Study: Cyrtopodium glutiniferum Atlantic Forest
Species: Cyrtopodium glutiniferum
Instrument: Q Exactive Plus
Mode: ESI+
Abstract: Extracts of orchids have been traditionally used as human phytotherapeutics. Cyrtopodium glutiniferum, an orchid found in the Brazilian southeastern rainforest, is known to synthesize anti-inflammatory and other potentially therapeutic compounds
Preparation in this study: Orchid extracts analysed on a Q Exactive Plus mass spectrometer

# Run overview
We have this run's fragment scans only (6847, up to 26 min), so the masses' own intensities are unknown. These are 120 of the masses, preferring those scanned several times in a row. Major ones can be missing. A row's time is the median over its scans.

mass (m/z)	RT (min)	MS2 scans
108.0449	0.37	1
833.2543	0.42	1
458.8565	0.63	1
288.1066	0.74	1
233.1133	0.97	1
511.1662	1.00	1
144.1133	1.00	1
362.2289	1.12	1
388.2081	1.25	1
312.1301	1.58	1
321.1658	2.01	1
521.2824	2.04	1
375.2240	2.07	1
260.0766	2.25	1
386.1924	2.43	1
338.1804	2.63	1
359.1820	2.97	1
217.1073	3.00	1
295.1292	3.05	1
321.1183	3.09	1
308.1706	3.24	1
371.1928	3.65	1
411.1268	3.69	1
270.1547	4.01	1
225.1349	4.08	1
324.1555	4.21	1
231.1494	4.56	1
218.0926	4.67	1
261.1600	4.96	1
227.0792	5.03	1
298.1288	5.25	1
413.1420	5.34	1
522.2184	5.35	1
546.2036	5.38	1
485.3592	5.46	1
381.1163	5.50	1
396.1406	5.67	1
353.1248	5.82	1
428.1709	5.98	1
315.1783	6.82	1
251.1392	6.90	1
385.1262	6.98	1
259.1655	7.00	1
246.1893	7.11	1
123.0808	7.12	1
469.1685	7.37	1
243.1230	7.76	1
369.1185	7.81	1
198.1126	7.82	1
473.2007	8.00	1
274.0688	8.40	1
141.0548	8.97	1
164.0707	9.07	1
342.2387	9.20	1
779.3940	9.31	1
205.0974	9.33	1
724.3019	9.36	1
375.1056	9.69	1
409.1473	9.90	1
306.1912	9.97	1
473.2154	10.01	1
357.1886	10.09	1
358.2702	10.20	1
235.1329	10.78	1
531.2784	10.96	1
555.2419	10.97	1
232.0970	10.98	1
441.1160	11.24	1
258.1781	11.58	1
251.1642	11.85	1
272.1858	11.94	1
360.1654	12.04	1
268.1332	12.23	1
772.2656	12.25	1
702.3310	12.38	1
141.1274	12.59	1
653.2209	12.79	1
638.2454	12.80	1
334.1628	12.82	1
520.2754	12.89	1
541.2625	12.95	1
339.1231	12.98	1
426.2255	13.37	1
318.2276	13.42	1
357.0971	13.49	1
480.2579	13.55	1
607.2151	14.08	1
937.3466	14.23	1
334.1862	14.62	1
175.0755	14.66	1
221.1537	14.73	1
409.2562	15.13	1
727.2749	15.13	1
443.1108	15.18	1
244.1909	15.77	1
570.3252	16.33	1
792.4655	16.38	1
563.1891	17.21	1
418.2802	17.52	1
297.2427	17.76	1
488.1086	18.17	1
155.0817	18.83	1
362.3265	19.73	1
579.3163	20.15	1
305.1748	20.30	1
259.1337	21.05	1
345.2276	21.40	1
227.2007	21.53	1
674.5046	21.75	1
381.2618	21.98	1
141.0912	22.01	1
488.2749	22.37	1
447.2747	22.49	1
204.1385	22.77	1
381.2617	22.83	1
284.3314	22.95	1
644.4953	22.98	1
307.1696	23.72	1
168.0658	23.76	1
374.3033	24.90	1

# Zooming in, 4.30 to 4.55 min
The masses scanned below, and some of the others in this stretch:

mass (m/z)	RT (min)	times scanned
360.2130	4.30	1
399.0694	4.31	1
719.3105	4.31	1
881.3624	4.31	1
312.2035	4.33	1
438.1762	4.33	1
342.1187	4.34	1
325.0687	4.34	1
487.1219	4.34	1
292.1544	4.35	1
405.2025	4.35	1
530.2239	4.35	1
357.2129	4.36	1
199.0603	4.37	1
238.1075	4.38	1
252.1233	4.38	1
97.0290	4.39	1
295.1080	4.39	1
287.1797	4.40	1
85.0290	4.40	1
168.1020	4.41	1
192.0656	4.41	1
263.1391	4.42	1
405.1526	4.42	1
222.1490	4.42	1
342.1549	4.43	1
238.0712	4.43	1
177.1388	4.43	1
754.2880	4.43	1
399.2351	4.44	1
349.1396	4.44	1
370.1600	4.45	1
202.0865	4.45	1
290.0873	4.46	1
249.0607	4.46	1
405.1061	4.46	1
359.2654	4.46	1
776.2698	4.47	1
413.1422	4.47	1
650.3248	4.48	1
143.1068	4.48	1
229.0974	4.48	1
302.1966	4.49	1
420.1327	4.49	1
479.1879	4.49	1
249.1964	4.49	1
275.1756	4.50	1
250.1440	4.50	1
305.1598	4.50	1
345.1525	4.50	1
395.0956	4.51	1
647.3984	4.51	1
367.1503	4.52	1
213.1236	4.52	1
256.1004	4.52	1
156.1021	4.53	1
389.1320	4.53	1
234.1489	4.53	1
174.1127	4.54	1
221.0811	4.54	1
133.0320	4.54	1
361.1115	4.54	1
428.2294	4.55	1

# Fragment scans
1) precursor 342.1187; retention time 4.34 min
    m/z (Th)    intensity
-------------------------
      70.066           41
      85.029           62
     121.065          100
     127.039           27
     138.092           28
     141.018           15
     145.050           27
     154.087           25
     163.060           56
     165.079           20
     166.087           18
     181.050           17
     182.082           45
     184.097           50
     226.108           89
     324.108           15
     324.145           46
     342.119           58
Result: C15H20NO8+; most likely C15H19NO8 as [M+H]+. No structure assigned. (p = 0.75).
Annotated peaks:
m/z 342.119 precursor
m/z 226.108 C11H16NO4+
m/z 184.097 C9H14NO3+
m/z 182.082 C9H12NO3+
m/z 181.050 C9H9O4+
m/z 166.087 C9H12NO2+
m/z 165.079 C9H11NO2+•
m/z 163.060 C6H11O5+
m/z 154.087 C8H12NO2+
m/z 145.050 C6H9O4+
m/z 141.018 C6H5O4+
m/z 138.092 C8H12NO+
m/z 127.039 C6H7O3+
m/z 121.065 C8H9O+
m/z 85.029 C4H5O2+
m/z 70.066 C4H8N+

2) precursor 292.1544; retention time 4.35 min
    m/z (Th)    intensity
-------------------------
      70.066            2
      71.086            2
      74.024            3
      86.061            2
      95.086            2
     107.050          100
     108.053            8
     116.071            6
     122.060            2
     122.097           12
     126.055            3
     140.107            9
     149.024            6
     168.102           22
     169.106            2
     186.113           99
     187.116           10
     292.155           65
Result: C16H22NO4+; most likely C16H21NO4 as [M+H]+. No structure assigned. (p = 0.82). Class: Carboxylic acids and derivatives.
Annotated peaks:
m/z 292.155 precursor
m/z 186.113 C9H16NO3+
m/z 168.102 C9H14NO2+
m/z 149.024 C8H5O3+
m/z 140.107 C8H14NO+
m/z 122.097 C8H12N+
m/z 116.071 C5H10NO2+
m/z 107.050 C7H7O+

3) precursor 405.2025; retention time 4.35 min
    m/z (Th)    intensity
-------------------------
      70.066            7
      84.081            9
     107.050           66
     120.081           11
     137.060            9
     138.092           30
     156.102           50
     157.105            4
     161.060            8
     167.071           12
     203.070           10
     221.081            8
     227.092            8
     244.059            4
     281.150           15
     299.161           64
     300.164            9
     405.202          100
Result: Best ion formula, uncertain: C21H29N2O6+. This spectrum alone may not be enough to confirm it. (p = 0.54).
Annotated peaks:
m/z 405.202 precursor
m/z 299.161 C14H23N2O5+
m/z 281.150 C14H21N2O4+
m/z 227.092 C11H15O5+
m/z 221.081 C12H13O4+
m/z 203.070 C12H11O3+
m/z 167.071 C9H11O3+
m/z 161.060 C10H9O2+
m/z 156.102 C8H14NO2+
m/z 138.092 C8H12NO+
m/z 137.060 C8H9O2+
m/z 120.081 C8H10N+
m/z 107.050 C7H7O+
m/z 84.081 C5H10N+
m/z 70.066 C4H8N+

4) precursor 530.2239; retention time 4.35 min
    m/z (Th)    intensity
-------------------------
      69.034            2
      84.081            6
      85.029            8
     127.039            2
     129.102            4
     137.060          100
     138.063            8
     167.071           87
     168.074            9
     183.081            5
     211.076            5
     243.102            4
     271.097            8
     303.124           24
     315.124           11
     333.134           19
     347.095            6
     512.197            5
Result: C24H36NO12+; most likely C24H32O12 as [M+NH4]+. No structure assigned. (p = 0.95).
Annotated peaks:
m/z 333.134 C18H21O6+
m/z 303.124 C17H19O5+
m/z 271.097 C16H15O4+
m/z 243.102 C15H15O3+
m/z 211.076 C14H11O2+
m/z 183.081 C13H11O+
m/z 167.071 C9H11O3+
m/z 137.060 C8H9O2+
m/z 85.029 C4H5O2+

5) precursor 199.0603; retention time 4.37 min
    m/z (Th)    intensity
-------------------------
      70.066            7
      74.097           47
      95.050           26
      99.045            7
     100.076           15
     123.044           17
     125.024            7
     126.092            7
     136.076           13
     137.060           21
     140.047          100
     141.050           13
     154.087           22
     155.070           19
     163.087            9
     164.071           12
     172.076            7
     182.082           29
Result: C9H11O5+; most likely C9H10O5 as [M+H]+. No structure assigned. (p = 0.99). Class: Benzene and substituted derivatives.
Structure candidates for C9H10O5 [M+H]+, most likely first:
Syringic acid, COc1cc(C(=O)O)cc(OC)c1O, p=0.14
3-Hydroxy-4,5-dimethoxybenzoic acid, COc1cc(C(=O)O)cc(O)c1OC, p=0.08
none of these, p=0.78
Annotated peaks:
m/z 155.070 C8H11O3+
m/z 140.047 C7H8O3+•
m/z 137.060 C8H9O2+
m/z 125.024 C6H5O3+
m/z 123.044 C7H7O2+
m/z 99.045 C5H7O2+
m/z 95.050 C6H7O+

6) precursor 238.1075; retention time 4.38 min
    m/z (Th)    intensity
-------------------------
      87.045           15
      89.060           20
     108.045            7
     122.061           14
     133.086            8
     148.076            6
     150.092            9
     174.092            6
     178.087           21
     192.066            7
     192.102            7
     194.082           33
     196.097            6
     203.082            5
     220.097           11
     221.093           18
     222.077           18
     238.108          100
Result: C12H16NO4+; most likely C12H15NO4 as [M+H]+. No structure assigned. (p = 0.83).
Annotated peaks:
m/z 238.108 precursor
m/z 222.077 C11H12NO4+
m/z 220.097 C12H14NO3+
m/z 196.097 C10H14NO3+
m/z 194.082 C10H12NO3+
m/z 192.102 C11H14NO2+
m/z 192.066 C10H10NO3+
m/z 178.087 C10H12NO2+
m/z 174.092 C11H12NO+
m/z 150.092 C9H12NO+
m/z 148.076 C9H10NO+
m/z 133.086 C6H13O3+
m/z 122.061 C7H8NO+
m/z 108.045 C6H6NO+
m/z 89.060 C4H9O2+
m/z 87.045 C4H7O2+

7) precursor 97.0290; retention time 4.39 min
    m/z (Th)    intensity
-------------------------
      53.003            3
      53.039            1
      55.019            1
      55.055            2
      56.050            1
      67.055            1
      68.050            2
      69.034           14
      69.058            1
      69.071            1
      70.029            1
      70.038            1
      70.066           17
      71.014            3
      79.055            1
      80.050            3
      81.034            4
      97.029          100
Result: Precursor loses CO to 69.034. By mass alone: 81.034 C5H5O+. No confident formula. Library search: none.

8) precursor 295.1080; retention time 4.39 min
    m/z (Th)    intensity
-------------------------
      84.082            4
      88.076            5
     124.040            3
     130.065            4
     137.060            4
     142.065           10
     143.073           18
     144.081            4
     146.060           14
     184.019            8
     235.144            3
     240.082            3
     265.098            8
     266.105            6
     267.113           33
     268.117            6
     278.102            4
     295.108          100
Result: C17H15N2O3+; most likely C17H14N2O3 as [M+H]+. No structure assigned. (p = 0.92).
Annotated peaks:
m/z 295.108 precursor
m/z 267.113 C16H15N2O2+
m/z 265.098 C16H13N2O2+
m/z 146.060 C9H8NO+
m/z 144.081 C10H10N+
m/z 143.073 C10H9N+•
m/z 142.065 C10H8N+
m/z 137.060 C8H9O2+
m/z 130.065 C9H8N+
m/z 124.040 C6H6NO2+

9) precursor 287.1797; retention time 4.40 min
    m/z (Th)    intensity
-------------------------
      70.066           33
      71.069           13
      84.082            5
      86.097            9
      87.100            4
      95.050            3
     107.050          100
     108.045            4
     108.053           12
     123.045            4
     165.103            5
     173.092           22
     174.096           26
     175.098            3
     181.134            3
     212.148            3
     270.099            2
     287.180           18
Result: Best ion formula, uncertain: C13H24N3O4+. The selected precursor is its M+1 isotope peak. (p = 0.70)

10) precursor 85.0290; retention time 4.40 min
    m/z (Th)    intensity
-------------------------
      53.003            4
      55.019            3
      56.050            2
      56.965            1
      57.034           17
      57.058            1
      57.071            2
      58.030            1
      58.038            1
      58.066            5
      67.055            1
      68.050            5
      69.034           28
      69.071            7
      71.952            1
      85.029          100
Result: Best ion formula, uncertain: C4H5O2+.

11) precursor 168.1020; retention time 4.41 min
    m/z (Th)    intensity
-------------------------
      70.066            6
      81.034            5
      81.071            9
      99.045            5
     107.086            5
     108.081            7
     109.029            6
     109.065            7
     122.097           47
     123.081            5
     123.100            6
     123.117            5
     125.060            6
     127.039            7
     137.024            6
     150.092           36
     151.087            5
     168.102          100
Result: Ion formula C9H14NO2+; adduct and structure open. (p = 0.98).
Annotated peaks:
m/z 168.102 precursor
m/z 150.092 C9H12NO+
m/z 125.060 C7H9O2+
m/z 123.081 C8H11O+
m/z 122.097 C8H12N+
m/z 109.065 C7H9O+
m/z 109.029 C6H5O2+
m/z 108.081 C7H10N+
m/z 107.086 C8H11+
m/z 99.045 C5H7O2+
m/z 81.071 C6H9+
m/z 81.034 C5H5O+
m/z 70.066 C4H8N+

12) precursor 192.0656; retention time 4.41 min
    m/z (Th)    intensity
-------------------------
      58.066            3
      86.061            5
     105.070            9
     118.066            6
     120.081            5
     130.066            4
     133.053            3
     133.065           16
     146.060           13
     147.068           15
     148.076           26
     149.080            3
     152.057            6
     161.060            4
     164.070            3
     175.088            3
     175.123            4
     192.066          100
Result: Ion formula C10H10NO3+; adduct and structure open. May be an in-source fragment. (p = 1.00).
Annotated peaks:
m/z 192.066 precursor
m/z 164.070 C9H10NO2+
m/z 148.076 C9H10NO+
m/z 147.068 C9H9NO+•
m/z 146.060 C9H8NO+
m/z 133.065 C9H9O+
m/z 133.053 C8H7NO+•
m/z 130.066 C9H8N+
m/z 120.081 C8H10N+
m/z 118.066 C8H8N+
m/z 105.070 C8H9+

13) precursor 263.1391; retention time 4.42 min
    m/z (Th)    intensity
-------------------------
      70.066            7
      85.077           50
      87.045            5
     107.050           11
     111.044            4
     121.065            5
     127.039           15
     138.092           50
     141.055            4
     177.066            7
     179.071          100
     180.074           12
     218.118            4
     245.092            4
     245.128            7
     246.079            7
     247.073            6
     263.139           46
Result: Best ion formula, uncertain: C14H19N2O3+. (p = 0.79).
Annotated peaks:
m/z 263.139 precursor
m/z 218.118 C13H16NO2+
m/z 179.071 C10H11O3+
m/z 177.066 C9H9N2O2+
m/z 141.055 C7H9O3+
m/z 138.092 C8H12NO+
m/z 127.039 C6H7O3+
m/z 121.065 C8H9O+
m/z 111.044 C6H7O2+
m/z 107.050 C7H7O+
m/z 87.045 C4H7O2+
m/z 85.077 C4H9N2+
m/z 70.066 C4H8N+

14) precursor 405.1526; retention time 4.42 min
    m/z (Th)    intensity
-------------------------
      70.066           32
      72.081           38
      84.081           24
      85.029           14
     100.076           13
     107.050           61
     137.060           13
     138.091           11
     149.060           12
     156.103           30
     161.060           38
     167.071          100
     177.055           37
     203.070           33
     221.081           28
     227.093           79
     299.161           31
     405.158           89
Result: By mass alone: 156.103 C8H14NO2+, 137.060 C8H9O2+, 107.050 C7H7O+, 100.076 C5H10NO+, 85.029 C4H5O2+, 84.081 C5H10N+, 72.081 C4H10N+, 70.066 C4H8N+. Commonly read as 84.081 (lysine or pipecolate immonium), 70.066 (proline immonium), though other structures fit. No confident formula. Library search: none.

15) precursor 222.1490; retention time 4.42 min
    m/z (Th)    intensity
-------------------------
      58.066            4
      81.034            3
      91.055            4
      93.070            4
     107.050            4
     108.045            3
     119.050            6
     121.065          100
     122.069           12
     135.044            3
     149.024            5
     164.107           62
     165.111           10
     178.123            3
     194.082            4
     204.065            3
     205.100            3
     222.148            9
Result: Ion formula C13H20NO2+; adduct and structure open. (p = 1.00). Class: Phenols.
Annotated peaks:
m/z 222.148 precursor
m/z 164.107 C10H14NO+
m/z 121.065 C8H9O+
m/z 119.050 C8H7O+
m/z 91.055 C7H7+

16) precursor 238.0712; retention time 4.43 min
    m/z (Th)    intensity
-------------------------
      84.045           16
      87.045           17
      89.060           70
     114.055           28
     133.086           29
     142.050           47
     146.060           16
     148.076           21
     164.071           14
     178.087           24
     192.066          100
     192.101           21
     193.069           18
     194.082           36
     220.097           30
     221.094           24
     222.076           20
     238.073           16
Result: C11H12NO5+; most likely C11H11NO5 as [M+H]+. No structure assigned. (p = 0.84).
Structure candidates, most likely first:
O=C(CN1C(=O)CCC1C(=O)O)c1ccco1 as [M+H]+, p=0.31
2-[[2-(furan-2-yl)-2-oxoethyl]amino]pentanedioic acid, O=C(O)CCC(NCC(=O)c1ccco1)C(=O)O as [M+H-H2O]+, p=0.04
none of these, p=0.65
Annotated peaks:
m/z 238.073 precursor
m/z 194.082 C10H12NO3+
m/z 192.066 C10H10NO3+
m/z 164.071 C9H10NO2+
m/z 148.076 C9H10NO+
m/z 146.060 C9H8NO+
m/z 142.050 C6H8NO3+
m/z 114.055 C5H8NO2+
m/z 87.045 C4H7O2+
m/z 84.045 C4H6NO+

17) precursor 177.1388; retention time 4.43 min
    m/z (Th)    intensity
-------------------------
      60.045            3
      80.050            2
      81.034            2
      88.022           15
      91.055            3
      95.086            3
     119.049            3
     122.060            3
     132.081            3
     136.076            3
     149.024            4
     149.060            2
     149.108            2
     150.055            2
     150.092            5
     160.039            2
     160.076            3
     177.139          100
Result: Best ion formula, uncertain: C11H17N2+. This spectrum alone may not be enough to confirm it.

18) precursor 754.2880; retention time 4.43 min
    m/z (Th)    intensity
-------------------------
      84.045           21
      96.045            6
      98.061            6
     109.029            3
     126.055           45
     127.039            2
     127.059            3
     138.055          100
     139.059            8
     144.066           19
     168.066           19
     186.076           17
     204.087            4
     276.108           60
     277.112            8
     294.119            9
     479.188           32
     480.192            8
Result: Tentatively CC(=O)NC1C(OC2C(CO)OC(O)C(NC(C)=O)C2OC(C)C(=O)O)OC(CO)C(OC2OC(CO)C(O)C(OC(C)C(=O)O)C2NC(C)=O)C1O or a related isomer (C30H49N3O20, [M+H-H2O]+). (p = 0.52). Class: Organooxygen compounds.
Structure candidates for C30H49N3O20 [M+H-H2O]+, most likely first:
CC(=O)NC1C(OC2C(CO)OC(O)C(NC(C)=O)C2OC(C)C(=O)O)OC(CO)C(OC2OC(CO)C(O)C(OC(C)C(=O)O)C2NC(C)=O)C1O, p=0.17
none of these, p=0.83
Annotated peaks:
m/z 479.188 C19H31N2O12+
m/z 294.119 C11H20NO8+
m/z 276.108 C11H18NO7+
m/z 186.076 C8H12NO4+
m/z 168.066 C8H10NO3+
m/z 144.066 C6H10NO3+
m/z 138.055 C7H8NO2+
m/z 126.055 C6H8NO2+
m/z 98.061 C5H8NO+
m/z 96.045 C5H6NO+
m/z 84.045 C4H6NO+

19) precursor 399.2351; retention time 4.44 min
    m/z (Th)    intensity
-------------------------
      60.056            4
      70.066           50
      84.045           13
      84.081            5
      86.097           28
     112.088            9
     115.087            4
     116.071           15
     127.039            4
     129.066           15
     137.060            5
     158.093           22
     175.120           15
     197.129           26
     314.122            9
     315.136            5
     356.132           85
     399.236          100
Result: Ion formula C17H31N6O5+; adduct and structure open. (p = 0.99). Class: Polypeptides.
Annotated peaks:
m/z 399.236 precursor
m/z 197.129 C10H17N2O2+
m/z 175.120 C6H15N4O2+
m/z 158.093 C6H12N3O2+
m/z 137.060 C8H9O2+
m/z 129.066 C5H9N2O2+
m/z 127.039 C6H7O3+
m/z 116.071 C5H10NO2+
m/z 115.087 C5H11N2O+
m/z 112.088 C5H10N3+
m/z 86.097 C5H12N+
m/z 84.081 C5H10N+
m/z 84.045 C4H6NO+
m/z 70.066 C4H8N+

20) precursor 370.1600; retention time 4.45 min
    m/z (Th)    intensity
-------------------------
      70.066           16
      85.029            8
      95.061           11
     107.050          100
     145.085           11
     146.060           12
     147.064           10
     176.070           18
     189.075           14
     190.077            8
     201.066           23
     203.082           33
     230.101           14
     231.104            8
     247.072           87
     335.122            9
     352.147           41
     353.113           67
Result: By mass alone: 107.050 C7H7O+, 95.061 C5H7N2+, 85.029 C4H5O2+, 70.066 C4H8N+. Commonly read as 70.066 (proline immonium), though other structures fit. No confident formula. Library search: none.

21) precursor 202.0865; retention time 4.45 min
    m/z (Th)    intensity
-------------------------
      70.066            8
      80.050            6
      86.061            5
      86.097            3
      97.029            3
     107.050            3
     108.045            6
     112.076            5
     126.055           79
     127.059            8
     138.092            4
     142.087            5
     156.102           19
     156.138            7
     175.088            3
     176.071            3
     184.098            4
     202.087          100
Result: C12H12NO2+; most likely C12H11NO2 as [M+H]+. No structure assigned. (p = 0.77).
Annotated peaks:
m/z 202.087 precursor
m/z 176.071 C10H10NO2+
m/z 126.055 C6H8NO2+
m/z 108.045 C6H6NO+
m/z 86.061 C4H8NO+
m/z 80.050 C5H6N+
m/z 70.066 C4H8N+

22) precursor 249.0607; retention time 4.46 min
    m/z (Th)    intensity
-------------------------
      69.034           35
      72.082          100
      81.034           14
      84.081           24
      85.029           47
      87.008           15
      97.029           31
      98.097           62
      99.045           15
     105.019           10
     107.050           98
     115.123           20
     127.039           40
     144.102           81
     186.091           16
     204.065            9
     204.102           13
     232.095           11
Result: Precursor loses C6H10O5 to 87.008. By mass alone: 127.039 C6H7O3+, 105.019 C3H5O4+, 99.045 C5H7O2+, 97.029 C5H5O2+, 87.008 C3H3O3+, 85.029 C4H5O2+, 81.034 C5H5O+, 69.034 C4H5O+. No confident formula. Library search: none.

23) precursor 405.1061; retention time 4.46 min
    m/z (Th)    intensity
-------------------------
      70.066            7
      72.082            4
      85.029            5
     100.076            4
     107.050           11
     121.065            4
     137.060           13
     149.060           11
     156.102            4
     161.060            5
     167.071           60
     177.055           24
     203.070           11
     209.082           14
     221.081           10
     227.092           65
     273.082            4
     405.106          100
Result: [M+K]+ of C17H22N2O7; best candidate, uncertain: 1-beta-D-Glucopyranosyl-L-tryptophan, NC(Cc1cn(C2OC(CO)C(O)C(O)C2O)c2ccccc12)C(=O)O. (p = 0.62). Class: Nucleoside and nucleotide analogues. This ion alone may not settle the call.
Annotated peaks:
m/z 405.106 precursor
m/z 227.092 C11H15O5+
m/z 221.081 C12H13O4+
m/z 209.082 C11H13O4+
m/z 177.055 C10H9O3+
m/z 167.071 C9H11O3+
m/z 161.060 C10H9O2+
m/z 156.102 C8H14NO2+
m/z 149.060 C9H9O2+
m/z 137.060 C8H9O2+
m/z 121.065 C8H9O+
m/z 107.050 C7H7O+
m/z 100.076 C5H10NO+
m/z 85.029 C4H5O2+
m/z 72.082 C4H10N+
m/z 70.066 C4H8N+

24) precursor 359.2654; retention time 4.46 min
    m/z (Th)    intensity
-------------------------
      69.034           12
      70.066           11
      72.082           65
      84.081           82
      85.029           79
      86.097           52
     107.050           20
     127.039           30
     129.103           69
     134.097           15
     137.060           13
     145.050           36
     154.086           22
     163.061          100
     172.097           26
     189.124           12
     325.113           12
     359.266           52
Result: By mass alone: 172.097 C8H14NO3+, 154.086 C8H12NO2+, 145.050 C6H9O4+, 137.060 C8H9O2+, 134.097 C9H12N+, 129.103 C6H13N2O+, 127.039 C6H7O3+, 107.050 C7H7O+, 86.097 C5H12N+, 85.029 C4H5O2+, 84.081 C5H10N+, 72.082 C4H10N+, 70.066 C4H8N+. Commonly read as 86.097 (leucine or isoleucine immonium), 84.081 (lysine or pipecolate immonium), though other structures fit. No confident formula. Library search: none.

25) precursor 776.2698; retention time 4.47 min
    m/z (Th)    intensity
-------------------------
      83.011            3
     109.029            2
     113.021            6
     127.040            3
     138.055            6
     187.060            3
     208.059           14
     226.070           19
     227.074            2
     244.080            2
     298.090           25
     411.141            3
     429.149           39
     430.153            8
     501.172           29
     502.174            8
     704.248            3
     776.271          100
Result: Best ion formula, uncertain: C30H47N3NaO19+. (p = 0.54).
Structure candidates for C30H47N3O19 [M+Na]+, most likely first:
CC(=O)NC1C(OC2C3COC(O3)C(NC(C)=O)C2OC(C)C(=O)O)OC(CO)C(OC2OC(CO)C(O)C(OC(C)C(=O)O)C2NC(C)=O)C1O (in silico), p=0.15
none of these, p=0.85
Annotated peaks:
m/z 776.271 precursor
m/z 501.172 C19H30N2NaO12+
m/z 429.149 C16H26N2NaO10+
m/z 411.141 C18H23N2O9+
m/z 244.080 C8H15NNaO6+
m/z 226.070 C8H13NNaO5+
m/z 208.059 C8H11NNaO4+
m/z 187.060 C8H11O5+
m/z 138.055 C7H8NO2+
m/z 127.040 C6H7O3+
m/z 113.021 C3H6NaO3+
m/z 109.029 C6H5O2+
m/z 83.011 C2H4NaO2+

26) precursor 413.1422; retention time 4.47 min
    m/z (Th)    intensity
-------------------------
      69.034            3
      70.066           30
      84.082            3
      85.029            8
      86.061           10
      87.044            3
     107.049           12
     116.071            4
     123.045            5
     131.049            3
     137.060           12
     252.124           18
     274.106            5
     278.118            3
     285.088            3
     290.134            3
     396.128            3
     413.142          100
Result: By mass alone: 123.045 C7H7O2+, 116.071 C5H10NO2+, 107.049 C7H7O+, 87.044 C4H7O2+, 86.061 C4H8NO+, 85.029 C4H5O2+, 84.082 C5H10N+, 70.066 C4H8N+, 69.034 C4H5O+. Commonly read as 70.066 (proline immonium), though other structures fit. No confident formula. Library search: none.

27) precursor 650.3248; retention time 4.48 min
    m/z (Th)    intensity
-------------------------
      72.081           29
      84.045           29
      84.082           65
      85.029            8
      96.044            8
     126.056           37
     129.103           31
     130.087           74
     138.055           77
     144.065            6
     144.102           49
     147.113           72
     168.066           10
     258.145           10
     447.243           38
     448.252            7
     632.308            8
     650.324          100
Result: Best ion formula, uncertain: C27H48N5O13+. (p = 0.51).
Annotated peaks:
m/z 650.324 precursor
m/z 448.252 C16H38N3O11+
m/z 168.066 C8H10NO3+
m/z 147.113 C6H15N2O2+
m/z 144.102 C7H14NO2+
m/z 144.065 C6H10NO3+
m/z 138.055 C7H8NO2+
m/z 130.087 C6H12NO2+
m/z 129.103 C6H13N2O+
m/z 126.056 C6H8NO2+
m/z 96.044 C5H6NO+
m/z 85.029 C4H5O2+
m/z 84.082 C5H10N+
m/z 84.045 C4H6NO+
m/z 72.081 C4H10N+

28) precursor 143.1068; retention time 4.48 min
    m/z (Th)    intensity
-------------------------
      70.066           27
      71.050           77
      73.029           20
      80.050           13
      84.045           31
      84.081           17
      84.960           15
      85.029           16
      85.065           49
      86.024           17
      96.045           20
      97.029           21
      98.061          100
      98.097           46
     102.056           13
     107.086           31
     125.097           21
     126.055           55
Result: Precursor loses H2O to 125.097, 2 H2O to 107.086. By mass alone: 125.097 C8H13O+, 98.097 C6H12N+, 98.061 C5H8NO+, 85.065 C5H9O+, 85.029 C4H5O2+, 84.081 C5H10N+, 84.045 C4H6NO+, 73.029 C3H5O2+, 70.066 C4H8N+. Commonly read as 84.081 (lysine or pipecolate immonium), 84.045 (glutamate or glutamine fragment), 70.066 (proline immonium), though other structures fit. No confident formula. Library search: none.

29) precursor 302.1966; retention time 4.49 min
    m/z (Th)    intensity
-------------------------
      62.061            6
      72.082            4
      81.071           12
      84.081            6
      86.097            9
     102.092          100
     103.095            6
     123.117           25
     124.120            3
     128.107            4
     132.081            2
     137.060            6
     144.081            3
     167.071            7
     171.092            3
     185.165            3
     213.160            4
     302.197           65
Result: [M+H]+ of C15H27NO5; best candidate, uncertain: CC1(C)CC(OC(=O)CCC(=O)O)CC(C)(C)N1CCO. (p = 0.51).
Structure candidates for C15H27NO5 [M+H]+, most likely first:
CC1(C)CC(OC(=O)CCC(=O)O)CC(C)(C)N1CCO, p=0.51
CC1(C)CC(O)CC(C)(C)N1CCOC(=O)CCC(=O)O, p=0.05
CCON1C(C)(C)CC(OC(=O)CCC(=O)O)CC1(C)C, p=0.04
CC(O)N1C(C)(C)CC(OC(=O)CCC(=O)O)CC1(C)C, p=0.03
none of these, p=0.37
Annotated peaks:
m/z 302.197 precursor
m/z 137.060 C8H9O2+
m/z 128.107 C7H14NO+
m/z 123.117 C9H15+
m/z 102.092 C5H12NO+
m/z 86.097 C5H12N+
m/z 84.081 C5H10N+
m/z 81.071 C6H9+
m/z 62.061 C2H8NO+

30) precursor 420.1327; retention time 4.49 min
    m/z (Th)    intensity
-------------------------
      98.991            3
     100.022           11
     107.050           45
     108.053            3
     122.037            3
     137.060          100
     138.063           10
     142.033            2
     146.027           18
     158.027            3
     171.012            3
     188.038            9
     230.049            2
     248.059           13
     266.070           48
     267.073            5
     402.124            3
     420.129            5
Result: C17H26NO9S+; most likely C17H25NO9S as [M+H]+. No structure assigned. (p = 0.89).
Annotated peaks:
m/z 266.070 C9H16NO6S+
m/z 248.059 C9H14NO5S+
m/z 188.038 C7H10NO3S+
m/z 146.027 C5H8NO2S+
m/z 137.060 C8H9O2+
m/z 107.050 C7H7O+
m/z 100.022 C4H6NS+

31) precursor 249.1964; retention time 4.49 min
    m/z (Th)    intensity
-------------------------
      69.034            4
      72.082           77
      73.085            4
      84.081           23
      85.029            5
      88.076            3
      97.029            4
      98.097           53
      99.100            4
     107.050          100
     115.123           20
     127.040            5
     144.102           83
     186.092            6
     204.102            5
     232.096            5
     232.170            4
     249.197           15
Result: C15H25N2O+; most likely C15H24N2O as [M+H]+. No structure assigned. (p = 0.73).
Annotated peaks:
m/z 249.197 precursor
m/z 115.123 C6H15N2+
m/z 107.050 C7H7O+
m/z 98.097 C6H12N+
m/z 84.081 C5H10N+
m/z 72.082 C4H10N+
m/z 69.034 C4H5O+

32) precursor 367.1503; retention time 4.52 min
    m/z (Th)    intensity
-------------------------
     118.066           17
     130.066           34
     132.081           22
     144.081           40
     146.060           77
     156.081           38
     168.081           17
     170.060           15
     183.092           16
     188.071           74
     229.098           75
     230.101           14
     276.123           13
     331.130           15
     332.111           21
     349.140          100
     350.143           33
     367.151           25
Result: Elutes with scan 23, and together they fit one molecule, C17H22N2O7, as [M+K]+ there and [M+H]+ here. [M+H]+ of C17H22N2O7; best candidate, uncertain: 1-beta-D-Glucopyranosyl-L-tryptophan, NC(Cc1cn(C2OC(CO)C(O)C(O)C2O)c2ccccc12)C(=O)O. (p = 0.57). Class: Nucleoside and nucleotide analogues.
Structure candidates for C17H22N2O7 [M+H]+, most likely first:
1-beta-D-Glucopyranosyl-L-tryptophan, NC(Cc1cn(C2OC(CO)C(O)C(O)C2O)c2ccccc12)C(=O)O, p=0.57
Tryptophan 2-C-mannoside, NC(Cc1c(C2OC(CO)C(O)C(O)C2O)[nH]c2ccccc12)C(=O)O, p=0.09
none of these, p=0.34
Annotated peaks:
m/z 367.151 precursor
m/z 349.140 C17H21N2O6+
m/z 331.130 C17H19N2O5+
m/z 276.123 C15H18NO4+
m/z 229.098 C13H13N2O2+
m/z 188.071 C11H10NO2+
m/z 183.092 C12H11N2+
m/z 170.060 C11H8NO+
m/z 168.081 C12H10N+
m/z 156.081 C11H10N+
m/z 146.060 C9H8NO+
m/z 144.081 C10H10N+
m/z 132.081 C9H10N+
m/z 130.066 C9H8N+
m/z 118.066 C8H8N+

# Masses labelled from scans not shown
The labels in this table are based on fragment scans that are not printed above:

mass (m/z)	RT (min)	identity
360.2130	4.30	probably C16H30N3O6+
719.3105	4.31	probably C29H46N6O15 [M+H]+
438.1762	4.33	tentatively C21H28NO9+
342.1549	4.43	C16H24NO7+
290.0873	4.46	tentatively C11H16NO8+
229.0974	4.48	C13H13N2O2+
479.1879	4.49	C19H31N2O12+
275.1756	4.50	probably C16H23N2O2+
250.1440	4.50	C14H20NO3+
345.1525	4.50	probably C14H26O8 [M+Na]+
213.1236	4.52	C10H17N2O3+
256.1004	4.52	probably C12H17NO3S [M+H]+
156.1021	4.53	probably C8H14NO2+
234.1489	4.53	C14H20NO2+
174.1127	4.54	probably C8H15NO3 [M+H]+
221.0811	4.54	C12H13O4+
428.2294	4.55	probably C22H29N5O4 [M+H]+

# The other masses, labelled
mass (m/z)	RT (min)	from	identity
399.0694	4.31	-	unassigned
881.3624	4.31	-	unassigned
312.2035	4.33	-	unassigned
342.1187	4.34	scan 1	probably C15H19NO8 [M+H]+
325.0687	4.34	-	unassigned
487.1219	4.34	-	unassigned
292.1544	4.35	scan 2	probably C16H21NO4 [M+H]+
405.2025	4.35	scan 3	tentatively C21H29N2O6+
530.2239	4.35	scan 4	probably C24H32O12 [M+NH4]+
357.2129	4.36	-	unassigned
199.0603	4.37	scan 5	probably C9H10O5 [M+H]+
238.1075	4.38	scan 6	probably C12H15NO4 [M+H]+
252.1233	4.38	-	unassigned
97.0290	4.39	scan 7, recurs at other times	unassigned (perhaps background, or a peak's tail)
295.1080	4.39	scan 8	probably C17H14N2O3 [M+H]+
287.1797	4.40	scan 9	perhaps an isotope peak of C13H24N3O4+
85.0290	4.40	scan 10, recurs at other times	tentatively C4H5O2+ (perhaps background, or a peak's tail)
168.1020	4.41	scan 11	C9H14NO2+
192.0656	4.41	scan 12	C10H10NO3+
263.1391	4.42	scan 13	tentatively C14H19N2O3+
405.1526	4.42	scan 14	unassigned
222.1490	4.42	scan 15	C13H20NO2+
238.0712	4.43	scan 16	probably C11H11NO5 [M+H]+
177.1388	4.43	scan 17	tentatively C11H17N2+
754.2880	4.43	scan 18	tentatively CC(=O)NC1C(OC2C(CO)OC(O)C(NC(C)=O)C2OC(C)C(=O)O)OC(CO)C(OC2OC(CO)C(O)C(OC(C)C(=O)O)C2NC(C)=O)C1O or an isomer, C30H49N3O20 [M+H-H2O]+
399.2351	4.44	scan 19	C17H31N6O5+
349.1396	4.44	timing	probably [M+H-H2O]+ of the molecule that gives 367.1503 (tentatively 1-beta-D-Glucopyranosyl-L-tryptophan)
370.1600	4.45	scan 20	unassigned
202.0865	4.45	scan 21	probably C12H11NO2 [M+H]+
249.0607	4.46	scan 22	unassigned
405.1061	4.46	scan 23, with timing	probably [M+K]+ of the molecule that gives 367.1503 (tentatively 1-beta-D-Glucopyranosyl-L-tryptophan)
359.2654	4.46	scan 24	unassigned
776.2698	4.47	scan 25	tentatively C30H47N3NaO19+
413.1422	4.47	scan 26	unassigned
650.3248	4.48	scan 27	tentatively C27H48N5O13+
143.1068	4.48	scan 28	unassigned
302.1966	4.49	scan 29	tentatively CC1(C)CC(OC(=O)CCC(=O)O)CC(C)(C)N1CCO, C15H27NO5 [M+H]+, usually a lab contaminant
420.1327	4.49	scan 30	probably C17H25NO9S [M+H]+
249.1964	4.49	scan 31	probably C15H24N2O [M+H]+
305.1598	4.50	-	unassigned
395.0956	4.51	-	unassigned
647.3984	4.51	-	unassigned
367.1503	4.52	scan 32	tentatively 1-beta-D-Glucopyranosyl-L-tryptophan, C17H22N2O7 [M+H]+
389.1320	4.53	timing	probably [M+Na]+ of the molecule that gives 367.1503 (tentatively 1-beta-D-Glucopyranosyl-L-tryptophan)
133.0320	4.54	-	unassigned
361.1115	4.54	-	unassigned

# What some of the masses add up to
- At 4.52 min, 4 masses probably come from one molecule, tentatively 1-beta-D-Glucopyranosyl-L-tryptophan (C17H22N2O7): 367.1503 [M+H]+, 389.1320 [M+Na]+, 405.1061 [M+K]+ and 349.1396 [M+H-H2O]+.